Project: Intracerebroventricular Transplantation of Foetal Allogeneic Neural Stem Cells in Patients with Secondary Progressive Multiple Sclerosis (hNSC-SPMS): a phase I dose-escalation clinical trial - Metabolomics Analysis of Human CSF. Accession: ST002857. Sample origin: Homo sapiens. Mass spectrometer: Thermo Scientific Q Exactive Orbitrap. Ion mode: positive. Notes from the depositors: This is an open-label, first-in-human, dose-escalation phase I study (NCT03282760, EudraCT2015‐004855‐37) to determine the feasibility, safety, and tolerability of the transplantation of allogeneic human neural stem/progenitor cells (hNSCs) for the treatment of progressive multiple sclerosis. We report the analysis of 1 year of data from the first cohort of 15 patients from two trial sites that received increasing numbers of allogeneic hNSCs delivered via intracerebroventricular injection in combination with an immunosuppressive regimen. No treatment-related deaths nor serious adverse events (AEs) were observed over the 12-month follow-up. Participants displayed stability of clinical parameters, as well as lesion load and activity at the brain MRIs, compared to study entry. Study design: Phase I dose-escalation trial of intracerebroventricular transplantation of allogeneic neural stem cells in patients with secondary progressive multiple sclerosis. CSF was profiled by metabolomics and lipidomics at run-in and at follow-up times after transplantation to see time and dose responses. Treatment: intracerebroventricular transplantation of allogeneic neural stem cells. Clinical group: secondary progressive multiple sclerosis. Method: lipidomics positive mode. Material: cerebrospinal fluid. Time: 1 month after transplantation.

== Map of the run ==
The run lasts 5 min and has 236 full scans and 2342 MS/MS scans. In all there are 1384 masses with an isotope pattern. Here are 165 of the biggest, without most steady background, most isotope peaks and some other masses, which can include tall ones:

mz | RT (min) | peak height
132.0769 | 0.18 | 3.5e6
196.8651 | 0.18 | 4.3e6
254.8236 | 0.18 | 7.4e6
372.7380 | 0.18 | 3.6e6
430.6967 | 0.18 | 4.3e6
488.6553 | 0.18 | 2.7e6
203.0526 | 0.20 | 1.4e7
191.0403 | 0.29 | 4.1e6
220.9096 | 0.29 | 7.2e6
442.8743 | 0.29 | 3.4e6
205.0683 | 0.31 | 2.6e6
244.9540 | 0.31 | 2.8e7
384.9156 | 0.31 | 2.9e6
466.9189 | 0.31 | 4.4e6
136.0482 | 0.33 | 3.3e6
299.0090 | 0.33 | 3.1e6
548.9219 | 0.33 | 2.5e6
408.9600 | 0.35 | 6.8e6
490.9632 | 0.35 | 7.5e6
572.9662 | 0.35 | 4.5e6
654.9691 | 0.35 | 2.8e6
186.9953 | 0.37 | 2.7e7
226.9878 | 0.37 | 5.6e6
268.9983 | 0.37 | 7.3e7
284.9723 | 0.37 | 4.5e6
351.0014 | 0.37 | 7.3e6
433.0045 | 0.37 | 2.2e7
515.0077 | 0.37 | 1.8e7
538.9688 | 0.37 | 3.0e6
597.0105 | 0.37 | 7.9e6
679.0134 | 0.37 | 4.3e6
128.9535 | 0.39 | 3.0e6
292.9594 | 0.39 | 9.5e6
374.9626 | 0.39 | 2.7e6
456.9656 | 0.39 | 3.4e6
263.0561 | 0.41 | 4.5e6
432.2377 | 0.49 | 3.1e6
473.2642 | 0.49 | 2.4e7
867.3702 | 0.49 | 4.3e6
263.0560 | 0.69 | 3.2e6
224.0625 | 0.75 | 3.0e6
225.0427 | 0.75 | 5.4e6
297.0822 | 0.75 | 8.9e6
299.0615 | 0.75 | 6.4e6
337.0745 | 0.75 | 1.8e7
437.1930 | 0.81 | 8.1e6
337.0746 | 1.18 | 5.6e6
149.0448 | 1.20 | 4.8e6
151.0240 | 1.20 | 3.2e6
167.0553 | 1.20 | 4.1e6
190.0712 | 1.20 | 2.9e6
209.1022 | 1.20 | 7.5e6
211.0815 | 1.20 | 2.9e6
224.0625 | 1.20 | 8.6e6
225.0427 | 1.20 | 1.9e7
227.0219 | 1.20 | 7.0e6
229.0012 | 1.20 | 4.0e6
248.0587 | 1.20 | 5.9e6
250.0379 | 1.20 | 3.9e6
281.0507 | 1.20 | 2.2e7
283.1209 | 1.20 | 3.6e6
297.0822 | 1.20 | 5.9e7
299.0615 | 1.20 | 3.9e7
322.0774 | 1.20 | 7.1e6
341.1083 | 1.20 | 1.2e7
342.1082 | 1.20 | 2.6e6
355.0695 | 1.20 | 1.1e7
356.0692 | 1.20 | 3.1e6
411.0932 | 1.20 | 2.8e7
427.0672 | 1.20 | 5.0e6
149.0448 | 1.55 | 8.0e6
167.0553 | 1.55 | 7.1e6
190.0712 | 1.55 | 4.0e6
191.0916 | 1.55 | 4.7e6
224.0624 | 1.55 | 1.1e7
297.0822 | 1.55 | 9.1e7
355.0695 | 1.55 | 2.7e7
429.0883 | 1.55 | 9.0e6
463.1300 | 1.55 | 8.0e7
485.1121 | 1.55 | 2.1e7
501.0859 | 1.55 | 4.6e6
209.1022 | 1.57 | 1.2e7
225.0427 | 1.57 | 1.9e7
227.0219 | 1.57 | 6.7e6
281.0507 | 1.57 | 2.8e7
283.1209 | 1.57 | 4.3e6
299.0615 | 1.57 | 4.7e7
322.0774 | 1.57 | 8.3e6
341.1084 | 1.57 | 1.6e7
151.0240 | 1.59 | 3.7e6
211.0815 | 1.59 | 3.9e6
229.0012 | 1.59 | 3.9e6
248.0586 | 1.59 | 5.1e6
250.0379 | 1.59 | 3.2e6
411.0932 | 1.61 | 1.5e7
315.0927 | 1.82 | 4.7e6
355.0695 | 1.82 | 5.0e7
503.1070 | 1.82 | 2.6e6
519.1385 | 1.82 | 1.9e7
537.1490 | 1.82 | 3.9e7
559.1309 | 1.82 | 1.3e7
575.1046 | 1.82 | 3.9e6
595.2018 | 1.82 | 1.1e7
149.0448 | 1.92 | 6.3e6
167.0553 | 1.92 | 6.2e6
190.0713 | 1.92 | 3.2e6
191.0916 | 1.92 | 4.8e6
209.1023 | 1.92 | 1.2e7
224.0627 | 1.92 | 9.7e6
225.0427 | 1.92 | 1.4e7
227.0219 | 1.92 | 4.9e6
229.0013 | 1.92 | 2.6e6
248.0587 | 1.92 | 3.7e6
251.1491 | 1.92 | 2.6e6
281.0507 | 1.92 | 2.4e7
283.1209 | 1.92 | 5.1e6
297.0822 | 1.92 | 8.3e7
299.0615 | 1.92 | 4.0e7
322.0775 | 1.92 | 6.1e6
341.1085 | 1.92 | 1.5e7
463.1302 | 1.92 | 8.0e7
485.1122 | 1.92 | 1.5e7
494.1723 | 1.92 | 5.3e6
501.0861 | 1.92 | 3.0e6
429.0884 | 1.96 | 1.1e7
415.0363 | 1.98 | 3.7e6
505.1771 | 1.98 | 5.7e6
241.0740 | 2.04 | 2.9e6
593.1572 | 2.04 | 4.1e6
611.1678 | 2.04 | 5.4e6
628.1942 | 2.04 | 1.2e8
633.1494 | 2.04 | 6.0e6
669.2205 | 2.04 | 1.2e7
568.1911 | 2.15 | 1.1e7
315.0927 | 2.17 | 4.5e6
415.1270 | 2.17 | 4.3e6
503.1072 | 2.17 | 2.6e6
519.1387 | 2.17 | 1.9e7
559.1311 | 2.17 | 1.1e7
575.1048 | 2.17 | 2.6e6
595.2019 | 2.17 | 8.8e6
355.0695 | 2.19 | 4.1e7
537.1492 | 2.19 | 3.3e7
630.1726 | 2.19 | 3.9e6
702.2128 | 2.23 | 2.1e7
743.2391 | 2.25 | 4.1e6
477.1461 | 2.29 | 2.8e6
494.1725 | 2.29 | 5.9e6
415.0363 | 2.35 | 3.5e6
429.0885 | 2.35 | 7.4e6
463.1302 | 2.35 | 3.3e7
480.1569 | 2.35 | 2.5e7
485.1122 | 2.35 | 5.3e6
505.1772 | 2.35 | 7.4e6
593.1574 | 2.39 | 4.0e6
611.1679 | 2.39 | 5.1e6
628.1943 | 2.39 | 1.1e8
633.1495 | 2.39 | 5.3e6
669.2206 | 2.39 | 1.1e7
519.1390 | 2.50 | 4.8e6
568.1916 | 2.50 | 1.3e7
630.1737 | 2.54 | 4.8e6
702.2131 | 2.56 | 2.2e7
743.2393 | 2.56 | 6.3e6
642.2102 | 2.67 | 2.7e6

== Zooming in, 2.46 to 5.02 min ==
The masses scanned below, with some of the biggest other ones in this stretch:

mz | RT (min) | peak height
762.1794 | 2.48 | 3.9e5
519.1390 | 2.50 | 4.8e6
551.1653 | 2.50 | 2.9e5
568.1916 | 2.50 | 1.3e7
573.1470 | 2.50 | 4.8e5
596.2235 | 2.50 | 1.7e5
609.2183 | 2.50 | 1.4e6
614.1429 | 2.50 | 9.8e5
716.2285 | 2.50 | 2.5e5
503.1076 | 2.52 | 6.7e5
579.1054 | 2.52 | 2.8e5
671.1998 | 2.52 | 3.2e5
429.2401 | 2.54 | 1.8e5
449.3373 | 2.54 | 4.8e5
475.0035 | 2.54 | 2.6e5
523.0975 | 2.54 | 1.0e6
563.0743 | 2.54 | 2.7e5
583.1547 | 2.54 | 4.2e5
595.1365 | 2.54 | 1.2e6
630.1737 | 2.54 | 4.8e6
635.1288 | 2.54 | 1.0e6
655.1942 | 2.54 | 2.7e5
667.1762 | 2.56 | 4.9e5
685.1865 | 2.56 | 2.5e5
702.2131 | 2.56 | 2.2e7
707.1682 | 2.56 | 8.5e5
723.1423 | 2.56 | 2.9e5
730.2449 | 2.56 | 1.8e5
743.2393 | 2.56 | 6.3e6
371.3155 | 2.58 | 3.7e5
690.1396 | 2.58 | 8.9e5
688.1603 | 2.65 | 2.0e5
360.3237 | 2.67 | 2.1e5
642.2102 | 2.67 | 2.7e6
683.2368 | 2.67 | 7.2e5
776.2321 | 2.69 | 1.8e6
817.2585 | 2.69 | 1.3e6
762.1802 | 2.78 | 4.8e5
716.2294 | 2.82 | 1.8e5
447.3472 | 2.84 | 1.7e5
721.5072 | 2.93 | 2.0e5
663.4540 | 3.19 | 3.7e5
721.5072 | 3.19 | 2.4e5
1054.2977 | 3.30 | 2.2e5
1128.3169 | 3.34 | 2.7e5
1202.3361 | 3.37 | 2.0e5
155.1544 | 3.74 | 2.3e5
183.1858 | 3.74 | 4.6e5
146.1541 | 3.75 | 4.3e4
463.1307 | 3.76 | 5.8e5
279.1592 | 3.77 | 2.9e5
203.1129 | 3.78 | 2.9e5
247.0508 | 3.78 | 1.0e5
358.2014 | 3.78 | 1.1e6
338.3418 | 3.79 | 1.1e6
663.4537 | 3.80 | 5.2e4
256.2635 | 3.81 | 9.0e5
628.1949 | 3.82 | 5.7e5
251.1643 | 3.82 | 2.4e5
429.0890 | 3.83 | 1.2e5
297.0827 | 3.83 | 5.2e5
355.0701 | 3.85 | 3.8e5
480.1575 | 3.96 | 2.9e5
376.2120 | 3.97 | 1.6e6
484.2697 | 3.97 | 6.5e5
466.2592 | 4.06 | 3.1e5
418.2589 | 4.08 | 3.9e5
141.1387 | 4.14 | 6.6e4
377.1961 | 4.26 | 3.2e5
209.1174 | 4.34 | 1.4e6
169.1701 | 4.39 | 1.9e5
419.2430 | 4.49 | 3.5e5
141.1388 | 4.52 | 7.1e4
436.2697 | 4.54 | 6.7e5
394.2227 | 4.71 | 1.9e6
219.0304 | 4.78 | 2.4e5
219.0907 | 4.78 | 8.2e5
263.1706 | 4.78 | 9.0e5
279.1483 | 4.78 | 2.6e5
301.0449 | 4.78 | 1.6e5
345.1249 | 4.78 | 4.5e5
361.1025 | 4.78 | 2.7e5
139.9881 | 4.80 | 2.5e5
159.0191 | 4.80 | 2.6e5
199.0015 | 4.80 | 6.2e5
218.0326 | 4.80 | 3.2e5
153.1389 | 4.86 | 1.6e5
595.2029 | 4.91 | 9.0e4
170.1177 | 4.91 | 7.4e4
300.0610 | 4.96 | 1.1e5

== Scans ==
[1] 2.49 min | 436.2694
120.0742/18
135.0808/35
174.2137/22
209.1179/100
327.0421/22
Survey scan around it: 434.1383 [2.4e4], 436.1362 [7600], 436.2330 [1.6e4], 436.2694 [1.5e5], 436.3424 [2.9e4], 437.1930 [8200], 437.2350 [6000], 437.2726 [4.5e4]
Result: [M+NH4]+ of C24H34O6, probably CC(C)OCC(O)COc1ccc(C(C)(C)c2ccc(OCC(O)CO)cc2)cc1. Estimated probability 0.73. Likely class: Benzene and substituted derivatives. This scan alone may not settle the call.
Chance of each structure for C24H34O6 [M+NH4]+:
  CC(C)OCC(O)COc1ccc(C(C)(C)c2ccc(OCC(O)CO)cc2)cc1, p=73%
  not listed, p=27%
Assigned peaks:
  209.1179: C12H17O3+
  135.0808: C9H11O+

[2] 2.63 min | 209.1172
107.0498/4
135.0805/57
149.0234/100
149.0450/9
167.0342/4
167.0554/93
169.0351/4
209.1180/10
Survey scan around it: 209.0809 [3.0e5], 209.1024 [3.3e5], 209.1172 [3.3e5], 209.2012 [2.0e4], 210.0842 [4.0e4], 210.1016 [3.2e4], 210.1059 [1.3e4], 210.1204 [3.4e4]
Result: The ion is C12H17O3+. Possibly formed in the source. Much of the strong signal is not assigned to this ion. The spectrum may be mixed.

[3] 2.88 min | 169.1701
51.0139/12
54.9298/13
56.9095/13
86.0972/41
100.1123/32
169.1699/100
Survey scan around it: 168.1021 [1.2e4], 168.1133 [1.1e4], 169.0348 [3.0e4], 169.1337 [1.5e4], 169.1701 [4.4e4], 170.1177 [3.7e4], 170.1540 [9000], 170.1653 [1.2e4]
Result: The ion is C10H21N2+. Estimated probability 0.95.
Chance of each structure for C10H20N2 [M+H]+:
  2-N-but-2-ynylhexane-1,2-diamine, CC#CCNC(CN)CCCC, p=37%
  4-Piperidinopiperidine, C1CCN(C2CCNCC2)CC1, p=9%
  N-butyl-N-methyl-2-(methylideneamino)but-3-en-1-amine, C=CC(CN(C)CCCC)N=C, p=5%
  not listed, p=49%
Assigned peaks:
  169.1699: precursor
  100.1123: C6H14N+ (C4H7N lost)
  86.0972: C5H12N+ (C5H9N lost)

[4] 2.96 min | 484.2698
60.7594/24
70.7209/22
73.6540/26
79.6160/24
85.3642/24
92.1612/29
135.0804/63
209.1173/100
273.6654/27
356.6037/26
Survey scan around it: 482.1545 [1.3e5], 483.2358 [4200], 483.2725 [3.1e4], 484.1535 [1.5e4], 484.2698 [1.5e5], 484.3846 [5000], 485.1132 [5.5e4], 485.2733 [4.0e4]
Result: Ion formula probably C28H38NO6+. Much of the strong signal is not assigned to this ion.

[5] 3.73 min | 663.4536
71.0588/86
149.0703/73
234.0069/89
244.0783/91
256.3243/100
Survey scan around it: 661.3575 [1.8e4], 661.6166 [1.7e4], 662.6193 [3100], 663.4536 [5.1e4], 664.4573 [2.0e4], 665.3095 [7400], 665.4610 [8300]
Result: Ion formula probably C42H64O4P+. This scan alone may not settle the call. Much of the strong signal is not assigned to this ion.

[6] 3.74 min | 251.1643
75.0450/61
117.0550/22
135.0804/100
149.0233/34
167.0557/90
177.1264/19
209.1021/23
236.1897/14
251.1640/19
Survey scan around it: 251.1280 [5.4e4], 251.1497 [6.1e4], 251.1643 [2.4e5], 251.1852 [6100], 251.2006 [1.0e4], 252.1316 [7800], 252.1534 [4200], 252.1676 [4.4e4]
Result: Ion formula probably C15H23O3+. Estimated probability 0.76.
Assigned peaks:
  251.1640: precursor
  135.0804: C9H11O+ (C6H12O2 lost)
  117.0550: C5H9O3+ (C10H14 lost)
  75.0450: C3H7O2+ (C12H16O lost)

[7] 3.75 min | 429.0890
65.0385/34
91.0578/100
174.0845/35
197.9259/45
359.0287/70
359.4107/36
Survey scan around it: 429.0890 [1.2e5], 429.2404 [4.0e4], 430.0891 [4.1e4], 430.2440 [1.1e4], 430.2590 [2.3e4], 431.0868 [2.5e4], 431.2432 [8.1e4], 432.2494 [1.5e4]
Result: Likely siloxane background ion. This scan alone may not settle the call. Estimated probability 0.93.

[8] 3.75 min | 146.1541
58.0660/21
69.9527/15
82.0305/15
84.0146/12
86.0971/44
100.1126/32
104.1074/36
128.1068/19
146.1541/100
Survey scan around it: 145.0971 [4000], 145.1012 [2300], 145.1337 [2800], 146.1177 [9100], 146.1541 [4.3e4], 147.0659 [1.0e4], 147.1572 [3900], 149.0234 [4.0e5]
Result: Ion C8H20NO+, likely [M+H]+ of C8H19NO; structure open. Estimated probability 0.87. Likely class: Organonitrogen compounds.
Chance of each structure for C8H19NO [M+H]+:
  N-ethyl-N-propylpropan-1-amine oxide, CCC[N+]([O-])(CC)CCC, p=31%
  CCCC[N+](C)([O-])CCC (in silico), p=6%
  not listed, p=63%
Assigned peaks:
  146.1541: precursor
  104.1074: C5H14NO+ (C3H6 lost)
  100.1126: C6H14N+ (C2H6O lost)
  86.0971: C5H12N+ (C3H8O lost)
  58.0660: C3H8N+ (C5H12O lost)

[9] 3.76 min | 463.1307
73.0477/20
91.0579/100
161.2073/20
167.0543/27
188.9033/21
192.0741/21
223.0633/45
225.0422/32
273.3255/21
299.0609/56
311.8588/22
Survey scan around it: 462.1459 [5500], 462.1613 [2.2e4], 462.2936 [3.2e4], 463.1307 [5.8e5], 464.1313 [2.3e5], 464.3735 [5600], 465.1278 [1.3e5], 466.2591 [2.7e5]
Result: Likely siloxane background ion. Estimated probability 0.90.

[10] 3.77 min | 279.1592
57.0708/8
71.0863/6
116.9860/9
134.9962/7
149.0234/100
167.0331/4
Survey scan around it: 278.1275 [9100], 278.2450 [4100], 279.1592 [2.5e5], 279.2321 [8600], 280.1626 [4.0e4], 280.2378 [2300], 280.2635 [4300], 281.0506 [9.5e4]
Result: Tentatively MEHP, CCCCC(CC)COC(=O)c1ccccc1C(=O)O (C16H22O4, [M+H]+). Estimated probability 0.55. Likely class: Benzene and substituted derivatives.
Chance of each structure for C16H22O4 [M+H]+:
  MEHP, CCCCC(CC)COC(=O)c1ccccc1C(=O)O, p=55%
  Dibutyl phthalate, CCCCOC(=O)c1ccccc1C(=O)OCCCC, p=8%
  Octyl hydrogen phthalate, CCCCCCCCOC(=O)c1ccccc1C(=O)O, p=6%
  Diisobutyl phthalate, CC(C)COC(=O)c1ccccc1C(=O)OCC(C)C, p=4%
  not listed, p=27%
Assigned peaks:
  149.0234: C8H5O3+ (C8H18O lost)
  71.0863: C5H11+
  57.0708: C4H9+

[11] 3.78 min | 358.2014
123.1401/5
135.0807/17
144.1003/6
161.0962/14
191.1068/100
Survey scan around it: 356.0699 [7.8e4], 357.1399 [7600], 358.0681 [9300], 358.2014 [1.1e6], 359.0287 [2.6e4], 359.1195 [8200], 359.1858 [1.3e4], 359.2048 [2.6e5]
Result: [M+NH4]+ of C21H24O4, probably Bisphenol A diglycidyl ether, CC(C)(c1ccc(OCC2CO2)cc1)c1ccc(OCC2CO2)cc1. Estimated probability 0.89.
Chance of each structure for C21H24O4 [M+NH4]+:
  Bisphenol A diglycidyl ether, CC(C)(c1ccc(OCC2CO2)cc1)c1ccc(OCC2CO2)cc1, p=89%
  not listed, p=11%
Assigned peaks:
  191.1068: C12H15O2+ (C9H13NO2 lost)
  161.0962: C11H13O+ (C10H15NO3 lost)
  135.0807: C9H11O+

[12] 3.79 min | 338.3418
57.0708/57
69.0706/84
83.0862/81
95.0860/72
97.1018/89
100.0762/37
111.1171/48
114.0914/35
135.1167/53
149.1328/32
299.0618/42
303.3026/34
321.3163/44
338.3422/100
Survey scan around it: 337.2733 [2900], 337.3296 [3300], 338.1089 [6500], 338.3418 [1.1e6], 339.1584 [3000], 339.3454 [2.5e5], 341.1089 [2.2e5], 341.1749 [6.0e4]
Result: Lipid FA 22:1 amide (C22H43NO, [M+H]+), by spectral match. Belongs to fatty acid amide.
Assigned peaks:
  338.3422: precursor
  321.3163: C22H41O+ (NH3 lost)
  149.1328: C11H17+
  135.1167: C10H15+
  114.0914: C6H12NO+
  111.1171: C8H15+
  100.0762: C5H10NO+
  97.1018: C7H13+
  95.0860: C7H11+
  83.0862: C6H11+
  69.0706: C5H9+
  57.0708: C4H9+

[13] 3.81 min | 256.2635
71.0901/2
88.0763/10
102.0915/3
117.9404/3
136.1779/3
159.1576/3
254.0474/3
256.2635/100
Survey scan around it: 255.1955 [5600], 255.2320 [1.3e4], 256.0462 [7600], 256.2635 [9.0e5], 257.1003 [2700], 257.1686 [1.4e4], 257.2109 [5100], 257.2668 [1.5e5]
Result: Tentatively 4-Dodecylmorpholine, CCCCCCCCCCCCN1CCOCC1 or a related isomer (C16H33NO, [M+H]+).

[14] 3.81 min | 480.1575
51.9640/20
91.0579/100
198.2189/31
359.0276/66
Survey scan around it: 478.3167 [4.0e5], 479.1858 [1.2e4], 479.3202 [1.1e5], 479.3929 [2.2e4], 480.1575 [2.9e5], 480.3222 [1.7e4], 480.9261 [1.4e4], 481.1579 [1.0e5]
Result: Likely siloxane background ion. This scan alone may not settle the call. Estimated probability 0.93.

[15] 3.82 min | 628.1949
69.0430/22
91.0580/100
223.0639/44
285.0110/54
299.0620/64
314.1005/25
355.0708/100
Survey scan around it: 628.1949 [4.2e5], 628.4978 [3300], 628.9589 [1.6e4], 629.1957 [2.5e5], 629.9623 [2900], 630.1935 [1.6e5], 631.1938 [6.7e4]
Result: Likely siloxane background ion. Estimated probability 0.95.

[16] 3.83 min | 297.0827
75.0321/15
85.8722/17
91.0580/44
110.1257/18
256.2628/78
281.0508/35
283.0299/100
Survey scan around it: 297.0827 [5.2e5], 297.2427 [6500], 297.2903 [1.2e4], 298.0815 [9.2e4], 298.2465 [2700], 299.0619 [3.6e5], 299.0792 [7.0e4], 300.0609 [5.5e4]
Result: Likely metal adduct ion. Estimated probability 0.76.

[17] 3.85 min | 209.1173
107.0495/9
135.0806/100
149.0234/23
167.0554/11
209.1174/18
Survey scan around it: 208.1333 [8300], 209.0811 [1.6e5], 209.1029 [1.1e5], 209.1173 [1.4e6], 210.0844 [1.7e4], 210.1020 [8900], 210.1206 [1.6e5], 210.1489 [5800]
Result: The ion is C12H17O3+. Possibly formed in the source. Estimated probability 0.99.
Assigned peaks:
  209.1174: precursor
  135.0806: C9H11O+ (C3H6O2 lost)
  107.0495: C7H7O+ (C5H10O2 lost)

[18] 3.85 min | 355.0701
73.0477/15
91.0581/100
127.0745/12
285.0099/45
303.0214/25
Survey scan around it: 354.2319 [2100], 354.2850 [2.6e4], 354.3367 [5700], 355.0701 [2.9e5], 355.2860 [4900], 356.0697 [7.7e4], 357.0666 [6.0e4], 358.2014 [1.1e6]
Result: Likely siloxane background ion. Estimated probability 0.95.

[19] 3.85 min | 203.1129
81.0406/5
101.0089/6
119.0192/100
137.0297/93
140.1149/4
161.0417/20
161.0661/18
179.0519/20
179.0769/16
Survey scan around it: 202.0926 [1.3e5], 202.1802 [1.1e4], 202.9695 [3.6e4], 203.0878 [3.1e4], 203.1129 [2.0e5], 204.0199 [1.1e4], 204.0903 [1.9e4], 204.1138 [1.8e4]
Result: Probably not a sample metabolite as such: magnesium adduct ion, MgC8H19O4+. Estimated probability 0.80.

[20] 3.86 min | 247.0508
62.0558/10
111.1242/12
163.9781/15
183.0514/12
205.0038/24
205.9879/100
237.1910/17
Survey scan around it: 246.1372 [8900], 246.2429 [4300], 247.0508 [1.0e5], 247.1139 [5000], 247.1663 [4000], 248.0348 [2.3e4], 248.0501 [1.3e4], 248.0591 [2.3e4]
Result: Likely inorganic or metal-containing ion. This scan alone may not settle the call. Estimated probability 0.78.

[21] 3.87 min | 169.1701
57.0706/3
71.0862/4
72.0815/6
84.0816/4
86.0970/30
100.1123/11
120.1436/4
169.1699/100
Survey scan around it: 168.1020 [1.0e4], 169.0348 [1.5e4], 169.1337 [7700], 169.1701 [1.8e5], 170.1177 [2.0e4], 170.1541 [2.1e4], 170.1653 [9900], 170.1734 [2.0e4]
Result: The ion is C10H21N2+. Estimated probability 0.99.
Assigned peaks:
  169.1699: precursor
  100.1123: C6H14N+ (C4H7N lost)
  86.0970: C5H12N+ (C5H9N lost)
  84.0816: C5H10N+ (C5H11N lost)
  72.0815: C4H10N+ (C6H11N lost)
  71.0862: C5H11+ (C5H10N2 lost)
  57.0706: C4H9+ (C6H12N2 lost)

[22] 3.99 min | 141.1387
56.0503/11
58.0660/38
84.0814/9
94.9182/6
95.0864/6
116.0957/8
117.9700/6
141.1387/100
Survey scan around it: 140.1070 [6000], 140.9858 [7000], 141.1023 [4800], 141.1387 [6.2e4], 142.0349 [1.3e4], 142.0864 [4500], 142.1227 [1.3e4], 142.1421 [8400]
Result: The ion is C8H17N2+. Estimated probability 1.00.
Assigned peaks:
  141.1387: precursor
  95.0864: C7H11+ (CH6N2 lost)
  84.0814: C5H10N+ (C3H7N lost)
  58.0660: C3H8N+ (C5H9N lost)
  56.0503: C3H6N+ (C5H11N lost)

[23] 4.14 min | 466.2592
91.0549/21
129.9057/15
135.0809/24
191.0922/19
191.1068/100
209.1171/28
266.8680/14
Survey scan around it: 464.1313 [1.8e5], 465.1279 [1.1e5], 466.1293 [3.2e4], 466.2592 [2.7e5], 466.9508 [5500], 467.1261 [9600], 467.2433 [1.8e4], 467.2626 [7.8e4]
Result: Ion C28H36NO5+, likely [M+NH4]+ of C28H32O5; structure open. Estimated probability 0.91. Likely class: Benzene and substituted derivatives.
Chance of each structure for C28H32O5 [M+NH4]+:
  CC(C)(c1ccc(OCC(O)COCc2ccccc2)cc1)c1ccc(OCC2CO2)cc1 (in silico), p=19%
  not listed, p=81%
Assigned peaks:
  209.1171: C12H17O3+
  191.1068: C12H15O2+
  191.0922: C8H15O5+
  135.0809: C9H11O+
  91.0549: C7H7+

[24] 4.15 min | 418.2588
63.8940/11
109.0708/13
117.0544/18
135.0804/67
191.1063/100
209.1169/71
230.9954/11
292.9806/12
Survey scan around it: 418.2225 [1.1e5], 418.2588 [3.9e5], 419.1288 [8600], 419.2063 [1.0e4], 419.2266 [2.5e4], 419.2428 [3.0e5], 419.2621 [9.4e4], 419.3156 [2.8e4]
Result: Ion C24H36NO5+, likely [M+NH4]+ of C24H32O5; structure open. Estimated probability 0.97. Likely class: Benzene and substituted derivatives.
Chance of each structure for C24H32O5 [M+NH4]+:
  CCCOCC(O)COc1ccc(C(C)(C)c2ccc(OCC3CO3)cc2)cc1, p=27%
  CC(C)OCC(O)COc1ccc(C(C)(C)c2ccc(OCC3CO3)cc2)cc1 (in silico), p=16%
  not listed, p=57%
Assigned peaks:
  209.1169: C12H17O3+
  191.1063: C12H15O2+
  135.0804: C9H11O+
  117.0544: C5H9O3+

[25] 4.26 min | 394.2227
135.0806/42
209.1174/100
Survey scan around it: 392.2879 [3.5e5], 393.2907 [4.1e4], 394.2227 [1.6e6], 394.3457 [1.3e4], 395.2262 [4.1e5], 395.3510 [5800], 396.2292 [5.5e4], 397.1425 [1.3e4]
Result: C21H28O6, seen as [M+NH4]+; assigned to Bisphenol A bis(2,3-dihydroxypropyl) ether, CC(C)(c1ccc(OCC(O)CO)cc1)c1ccc(OCC(O)CO)cc1. Estimated probability 0.90. Likely class: Benzene and substituted derivatives.
Chance of each structure for C21H28O6 [M+NH4]+:
  Bisphenol A bis(2,3-dihydroxypropyl) ether, CC(C)(c1ccc(OCC(O)CO)cc1)c1ccc(OCC(O)CO)cc1, p=90%
  not listed, p=10%
Assigned peaks:
  209.1174: C12H17O3+ (C9H15NO3 lost)
  135.0806: C9H11O+

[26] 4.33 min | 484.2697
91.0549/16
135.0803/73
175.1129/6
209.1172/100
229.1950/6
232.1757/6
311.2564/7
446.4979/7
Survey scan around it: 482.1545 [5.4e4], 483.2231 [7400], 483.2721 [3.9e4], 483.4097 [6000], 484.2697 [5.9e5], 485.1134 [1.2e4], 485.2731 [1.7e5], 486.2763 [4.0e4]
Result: Ion C28H38NO6+, likely [M+NH4]+ of C28H34O6; structure open. Estimated probability 0.98. Likely class: Benzene and substituted derivatives.
Chance of each structure for C28H34O6 [M+NH4]+:
  CC(C)(c1ccc(OCC(O)CO)cc1)c1ccc(OCC(O)COCc2ccccc2)cc1 (in silico), p=22%
  not listed, p=78%
Assigned peaks:
  229.1950: C17H25+
  209.1172: C12H17O3+
  175.1129: C12H15O+
  135.0803: C9H11O+
  91.0549: C7H7+

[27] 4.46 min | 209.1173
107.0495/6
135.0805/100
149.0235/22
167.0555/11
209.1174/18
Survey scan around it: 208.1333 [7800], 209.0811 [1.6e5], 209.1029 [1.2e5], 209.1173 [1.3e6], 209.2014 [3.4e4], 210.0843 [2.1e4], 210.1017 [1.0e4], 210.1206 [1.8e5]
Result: The ion is C12H17O3+. Possibly formed in the source. Estimated probability 0.99.
Assigned peaks:
  209.1174: precursor
  135.0805: C9H11O+ (C3H6O2 lost)
  107.0495: C7H7O+ (C5H10O2 lost)

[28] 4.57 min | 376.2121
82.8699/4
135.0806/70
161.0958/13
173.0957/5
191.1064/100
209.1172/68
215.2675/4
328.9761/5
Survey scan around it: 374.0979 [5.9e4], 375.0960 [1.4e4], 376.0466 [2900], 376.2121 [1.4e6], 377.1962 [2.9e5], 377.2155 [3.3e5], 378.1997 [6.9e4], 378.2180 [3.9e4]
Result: Bisphenol A (2,3-dihydroxypropyl) glycidyl ether, C21H26O5, [M+NH4]+, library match (level 2). SMILES CC(C)(c1ccc(OCC(O)CO)cc1)c1ccc(OCC2CO2)cc1.
Assigned peaks:
  209.1172: C12H17O3+ (C9H13NO2 lost)
  191.1064: C12H15O2+ (C9H15NO3 lost)
  173.0957: C12H13O+
  161.0958: C11H13O+
  135.0806: C9H11O+

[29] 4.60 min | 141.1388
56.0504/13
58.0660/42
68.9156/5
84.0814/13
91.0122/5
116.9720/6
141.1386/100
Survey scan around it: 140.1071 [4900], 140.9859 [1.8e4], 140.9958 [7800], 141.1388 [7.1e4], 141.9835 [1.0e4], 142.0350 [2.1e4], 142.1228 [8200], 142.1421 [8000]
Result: The ion is C8H17N2+. Estimated probability 1.00.
Assigned peaks:
  141.1386: precursor
  84.0814: C5H10N+ (C3H7N lost)
  58.0660: C3H8N+ (C5H9N lost)
  56.0504: C3H6N+ (C5H11N lost)

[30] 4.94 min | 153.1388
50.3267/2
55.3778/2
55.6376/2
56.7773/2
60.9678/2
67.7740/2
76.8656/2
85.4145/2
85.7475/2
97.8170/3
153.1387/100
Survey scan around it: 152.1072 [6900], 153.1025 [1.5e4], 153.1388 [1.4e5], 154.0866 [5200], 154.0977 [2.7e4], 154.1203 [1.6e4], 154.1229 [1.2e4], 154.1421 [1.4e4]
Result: The ion is C9H17N2+. This scan alone may not settle the call.

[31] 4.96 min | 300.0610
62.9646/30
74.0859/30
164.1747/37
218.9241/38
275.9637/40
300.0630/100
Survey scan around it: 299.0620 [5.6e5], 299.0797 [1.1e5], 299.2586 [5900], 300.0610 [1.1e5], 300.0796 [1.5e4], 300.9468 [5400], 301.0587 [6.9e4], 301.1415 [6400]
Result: Likely inorganic or metal-containing ion. Estimated probability 0.65.

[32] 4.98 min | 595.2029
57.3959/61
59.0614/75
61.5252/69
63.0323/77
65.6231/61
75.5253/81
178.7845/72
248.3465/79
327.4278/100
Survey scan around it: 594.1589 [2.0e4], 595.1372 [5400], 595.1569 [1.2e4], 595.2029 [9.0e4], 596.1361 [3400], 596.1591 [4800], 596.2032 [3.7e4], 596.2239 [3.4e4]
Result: Ion formula probably C28H28N8NaO6+. Much of the strong signal is not assigned to this ion.

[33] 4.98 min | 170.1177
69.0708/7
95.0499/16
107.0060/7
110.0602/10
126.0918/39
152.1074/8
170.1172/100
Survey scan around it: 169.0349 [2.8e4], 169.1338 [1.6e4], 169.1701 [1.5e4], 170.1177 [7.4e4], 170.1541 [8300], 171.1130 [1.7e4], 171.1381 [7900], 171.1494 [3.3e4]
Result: The ion is C9H16NO2+. Estimated probability 1.00.
Assigned peaks:
  170.1172: precursor
  152.1074: C9H14NO+ (H2O lost)
  126.0918: C7H12NO+ (C2H4O lost)
  110.0602: C6H8NO+ (C3H8O lost)
  95.0499: C6H7O+ (C3H9NO lost)
  69.0708: C5H9+ (C4H7NO2 lost)

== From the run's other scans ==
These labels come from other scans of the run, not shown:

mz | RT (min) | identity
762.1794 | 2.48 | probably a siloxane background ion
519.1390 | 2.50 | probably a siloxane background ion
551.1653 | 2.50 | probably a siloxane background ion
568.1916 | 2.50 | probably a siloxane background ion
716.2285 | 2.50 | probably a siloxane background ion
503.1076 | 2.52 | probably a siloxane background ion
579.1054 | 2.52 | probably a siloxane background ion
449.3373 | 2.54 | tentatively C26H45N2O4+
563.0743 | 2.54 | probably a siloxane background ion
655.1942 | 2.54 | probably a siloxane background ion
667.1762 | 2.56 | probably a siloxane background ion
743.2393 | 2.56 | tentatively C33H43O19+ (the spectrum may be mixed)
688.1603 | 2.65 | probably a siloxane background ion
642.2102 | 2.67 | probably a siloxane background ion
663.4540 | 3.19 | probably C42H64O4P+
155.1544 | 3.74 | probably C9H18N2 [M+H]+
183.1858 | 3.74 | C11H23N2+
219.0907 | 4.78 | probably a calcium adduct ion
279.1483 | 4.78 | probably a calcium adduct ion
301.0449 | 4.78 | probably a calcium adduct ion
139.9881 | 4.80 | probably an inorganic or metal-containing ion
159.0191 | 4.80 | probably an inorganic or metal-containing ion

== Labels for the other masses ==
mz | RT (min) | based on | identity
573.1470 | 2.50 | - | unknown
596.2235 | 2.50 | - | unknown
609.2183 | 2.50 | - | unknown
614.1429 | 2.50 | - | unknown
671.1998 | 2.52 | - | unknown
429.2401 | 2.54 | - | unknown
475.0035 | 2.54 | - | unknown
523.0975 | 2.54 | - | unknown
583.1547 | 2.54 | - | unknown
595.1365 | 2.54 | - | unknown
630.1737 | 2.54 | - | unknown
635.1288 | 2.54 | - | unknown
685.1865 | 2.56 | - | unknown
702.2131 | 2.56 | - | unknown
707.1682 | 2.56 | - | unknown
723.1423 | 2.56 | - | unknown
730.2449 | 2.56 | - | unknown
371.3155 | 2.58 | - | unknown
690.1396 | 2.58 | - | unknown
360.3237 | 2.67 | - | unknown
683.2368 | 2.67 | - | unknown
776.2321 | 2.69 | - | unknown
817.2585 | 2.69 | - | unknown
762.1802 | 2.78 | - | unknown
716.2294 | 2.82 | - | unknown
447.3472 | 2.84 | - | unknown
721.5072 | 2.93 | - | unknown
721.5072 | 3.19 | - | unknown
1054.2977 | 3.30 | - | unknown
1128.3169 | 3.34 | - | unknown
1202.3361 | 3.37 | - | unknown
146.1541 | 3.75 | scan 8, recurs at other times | probably C8H19NO [M+H]+ (perhaps background, or a peak's tail)
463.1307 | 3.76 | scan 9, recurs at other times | probably a siloxane background ion (perhaps background, or a peak's tail)
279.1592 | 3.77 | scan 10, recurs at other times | tentatively MEHP, C16H22O4 [M+H]+, usually a lab contaminant (perhaps background, or a peak's tail)
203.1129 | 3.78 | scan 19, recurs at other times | probably a magnesium adduct ion (perhaps background, or a peak's tail)
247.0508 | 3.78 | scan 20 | probably an inorganic or metal-containing ion
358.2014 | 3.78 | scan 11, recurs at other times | likely Bisphenol A diglycidyl ether, C21H24O4 [M+NH4]+, usually a lab contaminant (perhaps background, or a peak's tail)
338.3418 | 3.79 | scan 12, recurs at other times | putatively FA 22:1 amide, C22H43NO [M+H]+, usually a lab contaminant (perhaps background, or a peak's tail)
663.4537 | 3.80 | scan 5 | tentatively C42H64O4P+ (the spectrum may be mixed)
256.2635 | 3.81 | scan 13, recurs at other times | tentatively 4-Dodecylmorpholine or an isomer, C16H33NO [M+H]+, usually a lab contaminant (perhaps background, or a peak's tail)
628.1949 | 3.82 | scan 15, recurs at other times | probably a siloxane background ion (perhaps background, or a peak's tail)
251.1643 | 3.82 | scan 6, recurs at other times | tentatively C15H23O3+ (perhaps background, or a peak's tail)
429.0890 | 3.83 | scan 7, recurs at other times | probably a siloxane background ion (perhaps background, or a peak's tail)
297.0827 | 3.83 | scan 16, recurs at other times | probably a metal adduct ion (perhaps background, or a peak's tail)
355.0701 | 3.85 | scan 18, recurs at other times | probably a siloxane background ion (perhaps background, or a peak's tail)
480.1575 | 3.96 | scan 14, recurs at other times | probably a siloxane background ion (perhaps background, or a peak's tail)
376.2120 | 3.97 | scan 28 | putatively Bisphenol A (2,3-dihydroxypropyl) glycidyl ether, C21H26O5 [M+NH4]+, usually a lab contaminant
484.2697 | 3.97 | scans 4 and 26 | probably C28H34O6 [M+NH4]+
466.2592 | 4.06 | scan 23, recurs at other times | probably C28H32O5 [M+NH4]+ (perhaps background, or a peak's tail)
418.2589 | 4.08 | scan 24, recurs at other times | probably C24H32O5 [M+NH4]+ (perhaps background, or a peak's tail)
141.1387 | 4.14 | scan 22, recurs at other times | C8H17N2+ (perhaps background, or a peak's tail)
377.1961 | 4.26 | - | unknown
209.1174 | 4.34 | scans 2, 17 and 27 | probably C12H17O3+ (the spectrum may be mixed)
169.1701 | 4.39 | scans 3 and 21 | C10H21N2+
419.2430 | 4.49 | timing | probably [M+H]+ of the molecule that gives 436.2697 (C24H34O6), usually a lab contaminant
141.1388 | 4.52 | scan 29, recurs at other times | C8H17N2+ (perhaps background, or a peak's tail)
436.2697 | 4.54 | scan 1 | likely CC(C)OCC(O)COc1ccc(C(C)(C)c2ccc(OCC(O)CO)cc2)cc1, C24H34O6 [M+NH4]+, usually a lab contaminant
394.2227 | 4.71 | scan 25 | Bisphenol A bis(2,3-dihydroxypropyl) ether, C21H28O6 [M+NH4]+, usually a lab contaminant
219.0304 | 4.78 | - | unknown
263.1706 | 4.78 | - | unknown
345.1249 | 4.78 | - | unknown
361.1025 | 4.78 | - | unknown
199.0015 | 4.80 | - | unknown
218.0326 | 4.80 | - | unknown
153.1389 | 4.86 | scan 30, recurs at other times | probably C9H17N2+ (perhaps background, or a peak's tail)
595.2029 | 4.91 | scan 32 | tentatively C28H28N8NaO6+ (the spectrum may be mixed)
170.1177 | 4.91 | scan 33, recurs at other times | C9H16NO2+ (perhaps background, or a peak's tail)
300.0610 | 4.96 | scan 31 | probably an inorganic or metal-containing ion

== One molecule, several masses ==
- At 4.54 min, 2 masses probably come from one molecule, likely CC(C)OCC(O)COc1ccc(C(C)(C)c2ccc(OCC(O)CO)cc2)cc1 (C24H34O6), usually a lab contaminant: 436.2697 [M+NH4]+ and 419.2430 [M+H]+.